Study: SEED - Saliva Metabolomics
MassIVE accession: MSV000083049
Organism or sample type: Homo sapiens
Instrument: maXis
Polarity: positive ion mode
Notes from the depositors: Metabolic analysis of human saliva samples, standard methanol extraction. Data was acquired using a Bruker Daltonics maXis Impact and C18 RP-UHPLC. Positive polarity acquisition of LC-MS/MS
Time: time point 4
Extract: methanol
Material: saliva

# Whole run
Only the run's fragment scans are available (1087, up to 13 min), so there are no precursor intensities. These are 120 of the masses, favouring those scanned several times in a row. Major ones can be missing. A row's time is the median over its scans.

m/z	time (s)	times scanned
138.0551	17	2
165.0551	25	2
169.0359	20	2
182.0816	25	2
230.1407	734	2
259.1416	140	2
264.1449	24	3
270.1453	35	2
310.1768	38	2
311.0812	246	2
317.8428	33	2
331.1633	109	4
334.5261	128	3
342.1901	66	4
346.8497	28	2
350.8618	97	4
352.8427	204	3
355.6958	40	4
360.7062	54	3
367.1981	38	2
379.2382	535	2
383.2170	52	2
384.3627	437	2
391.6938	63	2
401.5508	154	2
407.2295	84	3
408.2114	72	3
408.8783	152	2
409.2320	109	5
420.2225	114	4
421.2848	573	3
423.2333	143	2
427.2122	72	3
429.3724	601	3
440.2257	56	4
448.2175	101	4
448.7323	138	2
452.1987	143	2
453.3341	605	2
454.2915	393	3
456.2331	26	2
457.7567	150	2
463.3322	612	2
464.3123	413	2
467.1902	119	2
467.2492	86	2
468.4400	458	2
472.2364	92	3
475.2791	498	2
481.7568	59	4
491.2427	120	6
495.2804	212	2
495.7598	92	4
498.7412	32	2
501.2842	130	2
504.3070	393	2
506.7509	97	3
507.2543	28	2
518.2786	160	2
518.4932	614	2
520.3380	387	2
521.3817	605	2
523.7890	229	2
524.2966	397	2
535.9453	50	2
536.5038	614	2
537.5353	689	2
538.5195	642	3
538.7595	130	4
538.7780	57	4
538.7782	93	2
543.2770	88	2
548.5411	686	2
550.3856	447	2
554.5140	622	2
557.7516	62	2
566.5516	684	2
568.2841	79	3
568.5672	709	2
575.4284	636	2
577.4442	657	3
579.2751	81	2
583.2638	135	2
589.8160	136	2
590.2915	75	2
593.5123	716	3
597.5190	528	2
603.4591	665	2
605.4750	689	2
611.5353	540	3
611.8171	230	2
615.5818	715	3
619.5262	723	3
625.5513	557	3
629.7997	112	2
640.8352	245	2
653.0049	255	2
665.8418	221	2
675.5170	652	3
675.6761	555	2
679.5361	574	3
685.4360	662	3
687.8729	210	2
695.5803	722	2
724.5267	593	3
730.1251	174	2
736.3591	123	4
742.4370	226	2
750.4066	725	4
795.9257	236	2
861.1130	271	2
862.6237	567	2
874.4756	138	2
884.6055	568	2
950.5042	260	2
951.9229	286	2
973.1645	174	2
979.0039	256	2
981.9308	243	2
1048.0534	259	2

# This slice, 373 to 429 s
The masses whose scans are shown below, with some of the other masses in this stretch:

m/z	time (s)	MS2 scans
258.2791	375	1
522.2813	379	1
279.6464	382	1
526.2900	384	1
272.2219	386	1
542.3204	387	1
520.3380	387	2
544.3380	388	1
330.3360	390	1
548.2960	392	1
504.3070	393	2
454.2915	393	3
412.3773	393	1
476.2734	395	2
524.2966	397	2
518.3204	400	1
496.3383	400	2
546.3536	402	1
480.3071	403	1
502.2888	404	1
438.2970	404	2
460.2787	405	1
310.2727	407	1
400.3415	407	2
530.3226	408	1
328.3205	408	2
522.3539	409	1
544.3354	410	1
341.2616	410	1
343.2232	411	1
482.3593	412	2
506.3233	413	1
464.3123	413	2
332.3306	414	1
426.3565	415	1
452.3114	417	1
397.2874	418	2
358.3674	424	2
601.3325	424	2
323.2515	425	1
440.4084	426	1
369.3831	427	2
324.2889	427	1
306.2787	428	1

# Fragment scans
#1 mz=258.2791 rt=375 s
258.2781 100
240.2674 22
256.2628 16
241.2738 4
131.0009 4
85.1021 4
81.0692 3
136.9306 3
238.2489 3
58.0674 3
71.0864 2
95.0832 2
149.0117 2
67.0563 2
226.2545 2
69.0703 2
Likely formula C16H35NO ([M+H]+, ion C16H36NO+).

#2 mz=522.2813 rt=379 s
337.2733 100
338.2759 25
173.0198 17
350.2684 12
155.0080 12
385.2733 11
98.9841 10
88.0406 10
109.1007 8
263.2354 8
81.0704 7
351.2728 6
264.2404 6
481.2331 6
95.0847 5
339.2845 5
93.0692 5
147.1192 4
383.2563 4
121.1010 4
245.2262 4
Probably LPS 18:2, C24H44NO9P, as [M+H]+. Estimated probability 0.71.
Fragment ions:
81.0704 = C6H9+
88.0406 = C3H6NO2+
93.0692 = C7H9+
95.0847 = C7H11+
98.9841 = H4O4P+
109.1007 = C8H13+
121.1010 = C9H13+
245.2262 = C18H29+
263.2354 = C18H31O+
337.2733 = C21H37O3+
350.2684 = C21H36NO3+
351.2728 = C18H39O6+
383.2563 = C18H40O6P+
385.2733 = C18H42O6P+

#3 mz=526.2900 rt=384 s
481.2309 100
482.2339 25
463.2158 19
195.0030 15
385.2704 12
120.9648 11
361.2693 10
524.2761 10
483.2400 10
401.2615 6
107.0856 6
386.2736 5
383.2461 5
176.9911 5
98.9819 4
Ion formula probably C27H45NO7P+. This scan alone may not settle the call.

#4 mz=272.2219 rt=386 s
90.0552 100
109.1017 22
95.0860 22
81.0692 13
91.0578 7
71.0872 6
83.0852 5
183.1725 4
Likely 2-(dodecanoylamino)propanoic acid, CCCCCCCCCCCC(=O)NC(C)C(=O)O or a close isomer (C15H29NO3, [M+H]+). Estimated probability 0.82.
Fragment ions:
81.0692 = C6H9+
83.0852 = C6H11+
90.0552 = C3H8NO2+
95.0860 = C7H11+
109.1017 = C8H13+
Possible structures for C15H29NO3 [M+H]+ (probability):
2-(dodecanoylamino)propanoic acid, CCCCCCCCCCCC(=O)NC(C)C(=O)O: 0.41
N-Dodecanoyl-N-methylglycine, CCCCCCCCCCCC(=O)N(C)CC(=O)O: 0.17
something else: 0.42

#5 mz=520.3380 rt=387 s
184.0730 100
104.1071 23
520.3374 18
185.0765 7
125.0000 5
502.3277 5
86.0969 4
lysophosphatidylcholine; LPC 18:2; C26H50NO7P; [M+H]+.
Fragment ions:
86.0969 = C5H12N+
104.1071 = C5H14NO+
125.0000 = C2H6O4P+
184.0730 = C5H15NO4P+
502.3277 = C26H49NO6P+ (loss of H2O)
520.3374 = C26H51NO7P+ (precursor)

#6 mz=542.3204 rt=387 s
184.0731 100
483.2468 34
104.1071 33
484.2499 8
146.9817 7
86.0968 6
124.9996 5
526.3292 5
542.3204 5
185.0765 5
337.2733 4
Elutes with scan 5, and the two masses fit one molecule, C26H50NO7P, as [M+H]+ there and [M+Na]+ here. The ion is then C26H50NNaO7P+.
Fragment ions:
86.0968 = C5H12N+
104.1071 = C5H14NO+
146.9817 = C2H5NaO4P+
483.2468 = C23H41NaO7P+ (loss of C3H9N)
542.3204 = C26H50NNaO7P+ (precursor)

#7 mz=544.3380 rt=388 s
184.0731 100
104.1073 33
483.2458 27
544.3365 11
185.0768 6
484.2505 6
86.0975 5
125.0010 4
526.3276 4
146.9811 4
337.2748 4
Probably LPC 20:4, C28H50NO7P, as [M+H]+. Estimated probability 0.73.
Fragment ions:
86.0975 = C5H12N+
104.1073 = C5H14NO+
125.0010 = C2H6O4P+
184.0731 = C5H15NO4P+
337.2748 = C21H37O3+
526.3276 = C28H49NO6P+ (loss of H2O)
544.3365 = C28H51NO7P+ (precursor)

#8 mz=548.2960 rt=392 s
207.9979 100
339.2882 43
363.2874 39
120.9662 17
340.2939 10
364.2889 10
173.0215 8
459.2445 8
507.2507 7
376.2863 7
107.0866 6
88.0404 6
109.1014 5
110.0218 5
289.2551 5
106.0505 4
Ion formula C26H47NO9P+; adduct and structure open. Estimated probability 1.00.
Fragment ions:
88.0404 = C3H6NO2+
106.0505 = C3H8NO3+
107.0866 = C8H11+
109.1014 = C8H13+
173.0215 = C3H10O6P+
289.2551 = C20H33O+
339.2882 = C21H39O3+
363.2874 = C23H39O3+
376.2863 = C23H38NO3+

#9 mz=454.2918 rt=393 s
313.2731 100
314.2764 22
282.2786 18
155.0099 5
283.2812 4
lysophosphatidylethanolamine; LPE 16:0; C21H44NO7P; [M+H]+.
Fragment ions:
155.0099 = C3H8O5P+
282.2786 = C18H36NO+
313.2731 = C19H37O3+

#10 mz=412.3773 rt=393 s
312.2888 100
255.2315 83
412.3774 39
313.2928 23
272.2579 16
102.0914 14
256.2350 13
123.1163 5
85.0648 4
Likely formula C25H49NO3 ([M+H]+, ion C25H50NO3+). Estimated probability 0.89.
Fragment ions:
85.0648 = C5H9O+
102.0914 = C5H12NO+
123.1163 = C9H15+
255.2315 = C16H31O2+
272.2579 = C16H34NO2+
312.2888 = C19H38NO2+
412.3774 = C25H50NO3+ (precursor)
Possible structures for C25H49NO3 [M+H]+ (probability):
CCCCCCCCCCCCCC(=O)OCCN1C(C)(C)CC(O)CC1(C)C (in silico): 0.18
something else: 0.82

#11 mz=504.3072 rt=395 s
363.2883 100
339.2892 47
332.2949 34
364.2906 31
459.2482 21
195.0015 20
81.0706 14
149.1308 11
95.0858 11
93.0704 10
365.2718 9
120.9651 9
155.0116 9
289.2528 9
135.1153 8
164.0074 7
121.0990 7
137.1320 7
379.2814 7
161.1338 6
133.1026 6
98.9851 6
Level 3: LPE 20:3 | C25H46NO7P | [M+H]+.
Fragment ions:
81.0706 = C6H9+
93.0704 = C7H9+
95.0858 = C7H11+
98.9851 = H4O4P+
133.1026 = C10H13+
137.1320 = C10H17+
155.0116 = C3H8O5P+
161.1338 = C12H17+
289.2528 = C20H33O+
332.2949 = C22H38NO+
339.2892 = C21H39O3+
363.2883 = C23H39O3+
365.2718 = C22H37O4+
459.2482 = C23H40O7P+ (loss of C2H7N)

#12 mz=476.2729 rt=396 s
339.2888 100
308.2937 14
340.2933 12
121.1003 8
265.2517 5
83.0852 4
Elutes with scan 9, and the two masses fit one molecule, C21H44NO7P, as [M+H]+ there and [M+Na]+ here. So this ion is probably C21H44NNaO7P+.
Fragment ions:
83.0852 = C6H11+
339.2888 = C19H40NaO3+

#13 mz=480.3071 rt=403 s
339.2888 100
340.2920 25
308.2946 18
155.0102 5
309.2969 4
LPE 18:1, C23H46NO7P, [M+H]+; lysophosphatidylethanolamine by its class-specific fragments.
Fragment ions:
155.0102 = C3H8O5P+
308.2946 = C20H38NO+
339.2888 = C21H39O3+

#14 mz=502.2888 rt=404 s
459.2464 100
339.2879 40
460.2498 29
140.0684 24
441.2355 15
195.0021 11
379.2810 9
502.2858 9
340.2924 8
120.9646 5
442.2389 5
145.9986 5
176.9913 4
Appears at about the same time as scan 13, and the two masses fit one molecule, C23H46NO7P, as [M+H]+ there and [M+Na]+ here. Level 3: C23H46NO7P | [M+Na]+ | LPE 18:1 or isomer. Double-bond position and branching are not determined.
Fragment ions:
145.9986 = C2H6NNaO3P+
195.0021 = C3H9NaO6P+
379.2810 = C21H40NaO4+
441.2355 = C21H39NaO6P+ (loss of C2H7NO)
459.2464 = C21H41NaO7P+ (loss of C2H5N)
502.2858 = C23H46NNaO7P+ (precursor)

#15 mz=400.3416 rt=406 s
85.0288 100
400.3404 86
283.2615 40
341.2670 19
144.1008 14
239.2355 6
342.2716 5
Fragments are those of a acylcarnitine. Mass fits CAR 16:0, C23H45NO4, as [M+H]+.
Fragment ions:
85.0288 = C4H5O2+
144.1008 = C7H14NO2+
239.2355 = C16H31O+
283.2615 = C18H35O2+
341.2670 = C20H37O4+ (loss of C3H9N)
400.3404 = C23H46NO4+ (precursor)

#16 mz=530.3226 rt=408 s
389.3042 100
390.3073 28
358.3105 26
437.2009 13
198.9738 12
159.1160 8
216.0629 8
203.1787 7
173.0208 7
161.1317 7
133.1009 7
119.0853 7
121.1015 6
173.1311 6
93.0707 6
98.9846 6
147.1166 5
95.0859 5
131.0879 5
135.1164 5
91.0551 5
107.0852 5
lysophosphatidylethanolamine; LPE 22:4; C27H48NO7P; [M+H]+. The chain is known only by its carbons and double bonds.
Fragment ions:
91.0551 = C7H7+
93.0707 = C7H9+
95.0859 = C7H11+
98.9846 = H4O4P+
107.0852 = C8H11+
119.0853 = C9H11+
121.1015 = C9H13+
133.1009 = C10H13+
135.1164 = C10H15+
147.1166 = C11H15+
159.1160 = C12H15+
161.1317 = C12H17+
173.0208 = C3H10O6P+
203.1787 = C15H23+
216.0629 = C5H15NO6P+
358.3105 = C24H40NO+
389.3042 = C25H41O3+

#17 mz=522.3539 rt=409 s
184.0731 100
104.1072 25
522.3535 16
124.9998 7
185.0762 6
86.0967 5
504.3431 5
Level 3: LPC 18:1 | C26H52NO7P | [M+H]+.
Fragment ions:
86.0967 = C5H12N+
104.1072 = C5H14NO+
124.9998 = C2H6O4P+
184.0731 = C5H15NO4P+
504.3431 = C26H51NO6P+ (loss of H2O)
522.3535 = C26H53NO7P+ (precursor)

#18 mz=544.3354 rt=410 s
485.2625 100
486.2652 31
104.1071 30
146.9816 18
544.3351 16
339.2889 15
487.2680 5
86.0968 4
Appears at about the same time as scan 17, and the two masses fit one molecule, C26H52NO7P, as [M+H]+ there and [M+Na]+ here. The ion is then C26H52NNaO7P+.
Fragment ions:
86.0968 = C5H12N+
104.1071 = C5H14NO+
146.9816 = C2H5NaO4P+
485.2625 = C23H43NaO7P+ (loss of C3H9N)
544.3351 = C26H52NNaO7P+ (precursor)

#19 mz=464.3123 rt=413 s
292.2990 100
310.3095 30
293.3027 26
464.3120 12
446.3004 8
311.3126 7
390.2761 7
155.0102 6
C23H46NO6P, seen as [M+H]+: LPE O-18:2.
Fragment ions:
155.0102 = C3H8O5P+
292.2990 = C20H38N+
310.3095 = C20H40NO+
390.2761 = C20H41NO4P+ (loss of C3H6O2)
446.3004 = C23H45NO5P+ (loss of H2O)
464.3120 = C23H47NO6P+ (precursor)

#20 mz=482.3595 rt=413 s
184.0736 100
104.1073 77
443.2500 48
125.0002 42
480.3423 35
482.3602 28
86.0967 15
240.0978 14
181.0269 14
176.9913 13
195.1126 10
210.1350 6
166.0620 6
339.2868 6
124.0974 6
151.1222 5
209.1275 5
Probably LPC O-16:0, C24H52NO6P, as [M+H]+. Estimated probability 0.72.
Fragment ions:
86.0967 = C5H12N+
104.1073 = C5H14NO+
125.0002 = C2H6O4P+
166.0620 = C5H13NO3P+
181.0269 = C5H10O5P+
184.0736 = C5H15NO4P+
482.3602 = C24H53NO6P+ (precursor)

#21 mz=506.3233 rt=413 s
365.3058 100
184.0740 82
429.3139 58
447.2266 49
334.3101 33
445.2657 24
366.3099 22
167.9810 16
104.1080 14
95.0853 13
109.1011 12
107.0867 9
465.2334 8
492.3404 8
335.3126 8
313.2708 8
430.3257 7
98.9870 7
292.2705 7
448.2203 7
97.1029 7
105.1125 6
Ion formula C25H49NO7P+; adduct and structure open. Estimated probability 0.97.
Fragment ions:
95.0853 = C7H11+
104.1080 = C5H14NO+
107.0867 = C8H11+
109.1011 = C8H13+
184.0740 = C5H15NO4P+
334.3101 = C22H40NO+
365.3058 = C23H41O3+
429.3139 = C24H46O4P+ (loss of CH3NO3)

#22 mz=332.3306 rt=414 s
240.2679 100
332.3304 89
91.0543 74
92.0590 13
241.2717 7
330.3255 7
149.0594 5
Ion formula C23H42N+; adduct and structure open. Estimated probability 1.00.
Fragment ions:
91.0543 = C7H7+
240.2679 = C16H34N+ (loss of C7H8)

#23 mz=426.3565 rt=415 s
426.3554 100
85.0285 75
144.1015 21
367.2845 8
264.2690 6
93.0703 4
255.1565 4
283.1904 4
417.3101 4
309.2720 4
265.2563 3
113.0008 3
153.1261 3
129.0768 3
[M+H]+ of CAR 18:1, C25H47NO4 (rule-based lipid annotation).
Fragment ions:
85.0285 = C4H5O2+
93.0703 = C7H9+
144.1015 = C7H14NO2+
264.2690 = C18H34N+
283.1904 = C16H27O4+
367.2845 = C22H39O4+ (loss of C3H9N)
426.3554 = C25H48NO4+ (precursor)

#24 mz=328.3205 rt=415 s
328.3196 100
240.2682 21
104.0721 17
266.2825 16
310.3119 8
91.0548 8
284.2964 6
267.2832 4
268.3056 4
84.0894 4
Ion formula C20H42NO2+; adduct and structure open. Estimated probability 0.99.
Fragment ions:
91.0548 = C7H7+
240.2682 = C16H34N+ (loss of C4H8O2)
266.2825 = C18H36N+ (loss of C2H6O2)
284.2964 = C18H38NO+ (loss of C2H4O)
310.3119 = C20H40NO+ (loss of H2O)
328.3196 = C20H42NO2+ (precursor)

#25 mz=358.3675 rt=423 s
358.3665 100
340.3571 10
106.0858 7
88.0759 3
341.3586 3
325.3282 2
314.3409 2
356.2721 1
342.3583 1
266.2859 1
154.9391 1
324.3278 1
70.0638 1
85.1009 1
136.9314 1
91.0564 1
Ion formula C22H48NO2+; adduct and structure open. Estimated probability 1.00.
Fragment ions:
85.1009 = C6H13+
314.3409 = C20H44NO+ (loss of C2H4O)
324.3278 = C21H42NO+
340.3571 = C22H46NO+ (loss of H2O)
358.3665 = C22H48NO2+ (precursor)

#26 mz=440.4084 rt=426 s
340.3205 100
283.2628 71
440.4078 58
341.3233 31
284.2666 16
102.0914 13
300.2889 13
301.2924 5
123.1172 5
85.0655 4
Likely formula C27H53NO3 ([M+H]+, ion C27H54NO3+). Estimated probability 0.97. Likely class: Fatty Acyls.
Fragment ions:
85.0655 = C5H9O+
102.0914 = C5H12NO+
123.1172 = C9H15+
283.2628 = C18H35O2+
300.2889 = C18H38NO2+
340.3205 = C21H42NO2+
440.4078 = C27H54NO3+ (precursor)
Possible structures for C27H53NO3 [M+H]+ (probability):
CCCCCCCCCCCCCCCC(=O)OCCN1C(C)(C)CC(O)CC1(C)C (in silico): 0.21
something else: 0.79

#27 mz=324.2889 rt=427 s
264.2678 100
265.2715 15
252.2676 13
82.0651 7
Ion formula C20H38NO2+; adduct and structure open. Estimated probability 1.00.
Fragment ions:
82.0651 = C5H8N+
252.2676 = C17H34N+ (loss of C3H4O2)
264.2678 = C18H34N+ (loss of C2H4O2)

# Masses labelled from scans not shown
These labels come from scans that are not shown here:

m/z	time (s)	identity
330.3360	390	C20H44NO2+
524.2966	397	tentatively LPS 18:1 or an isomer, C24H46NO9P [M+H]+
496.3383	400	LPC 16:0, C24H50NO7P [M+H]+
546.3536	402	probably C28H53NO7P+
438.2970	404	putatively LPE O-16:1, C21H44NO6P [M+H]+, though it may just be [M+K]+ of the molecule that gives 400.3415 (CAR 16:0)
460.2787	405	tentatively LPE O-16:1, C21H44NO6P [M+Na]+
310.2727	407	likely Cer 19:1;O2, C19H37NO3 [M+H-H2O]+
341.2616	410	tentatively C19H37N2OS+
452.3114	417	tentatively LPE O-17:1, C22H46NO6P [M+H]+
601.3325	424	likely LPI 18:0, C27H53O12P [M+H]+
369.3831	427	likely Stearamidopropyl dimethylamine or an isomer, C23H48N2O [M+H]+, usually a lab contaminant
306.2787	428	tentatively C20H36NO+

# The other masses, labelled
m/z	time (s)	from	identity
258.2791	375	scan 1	probably C16H35NO [M+H]+
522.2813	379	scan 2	likely LPS 18:2, C24H44NO9P [M+H]+
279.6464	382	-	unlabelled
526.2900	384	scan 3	tentatively C27H45NO7P+
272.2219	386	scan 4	likely 2-(dodecanoylamino)propanoic acid or an isomer, C15H29NO3 [M+H]+
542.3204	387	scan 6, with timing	probably [M+Na]+ of the molecule that gives 520.3380 (LPC 18:2)
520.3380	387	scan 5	LPC 18:2, C26H50NO7P [M+H]+
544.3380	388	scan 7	likely LPC 20:4, C28H50NO7P [M+H]+
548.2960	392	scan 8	C26H47NO9P+
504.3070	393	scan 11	LPE 20:3, C25H46NO7P [M+H]+
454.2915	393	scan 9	LPE 16:0, C21H44NO7P [M+H]+
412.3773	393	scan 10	probably C25H49NO3 [M+H]+
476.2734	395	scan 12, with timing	probably [M+Na]+ of the molecule that gives 454.2915 (LPE 16:0)
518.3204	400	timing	probably [M+Na]+ of the molecule that gives 496.3383 (LPC 16:0)
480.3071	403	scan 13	LPE 18:1, C23H46NO7P [M+H]+
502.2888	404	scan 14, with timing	probably [M+Na]+ of the molecule that gives 480.3071 (LPE 18:1)
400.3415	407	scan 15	CAR 16:0, C23H45NO4 [M+H]+
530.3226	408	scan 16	LPE 22:4, C27H48NO7P [M+H]+
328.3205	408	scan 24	C20H42NO2+
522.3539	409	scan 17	LPC 18:1, C26H52NO7P [M+H]+
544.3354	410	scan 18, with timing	probably [M+Na]+ of the molecule that gives 522.3539 (LPC 18:1)
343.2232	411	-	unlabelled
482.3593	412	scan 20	likely LPC O-16:0, C24H52NO6P [M+H]+
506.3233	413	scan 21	C25H49NO7P+
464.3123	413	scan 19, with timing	putatively LPE O-18:2, C23H46NO6P [M+H]+, though it may just be [M+K]+ of the molecule that gives 426.3565 (CAR 18:1)
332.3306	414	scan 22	C23H42N+
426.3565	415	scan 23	CAR 18:1, C25H47NO4 [M+H]+
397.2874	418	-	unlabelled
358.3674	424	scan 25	C22H48NO2+
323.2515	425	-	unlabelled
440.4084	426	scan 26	probably C27H53NO3 [M+H]+
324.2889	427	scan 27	C20H38NO2+

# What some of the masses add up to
- At 387 s, 2 masses probably come from one molecule, LPC 18:2 (C26H50NO7P): 520.3380 [M+H]+ and 542.3204 [M+Na]+.
- At 393 s, 2 masses probably come from one molecule, LPE 16:0 (C21H44NO7P): 454.2915 [M+H]+ and 476.2734 [M+Na]+.
- At 400 s, 2 masses probably come from one molecule, LPC 16:0 (C24H50NO7P): 496.3383 [M+H]+ and 518.3204 [M+Na]+.
- At 403 s, 2 masses probably come from one molecule, LPE 18:1 (C23H46NO7P): 480.3071 [M+H]+ and 502.2888 [M+Na]+.
- At 409 s, 2 masses probably come from one molecule, LPC 18:1 (C26H52NO7P): 522.3539 [M+H]+ and 544.3354 [M+Na]+.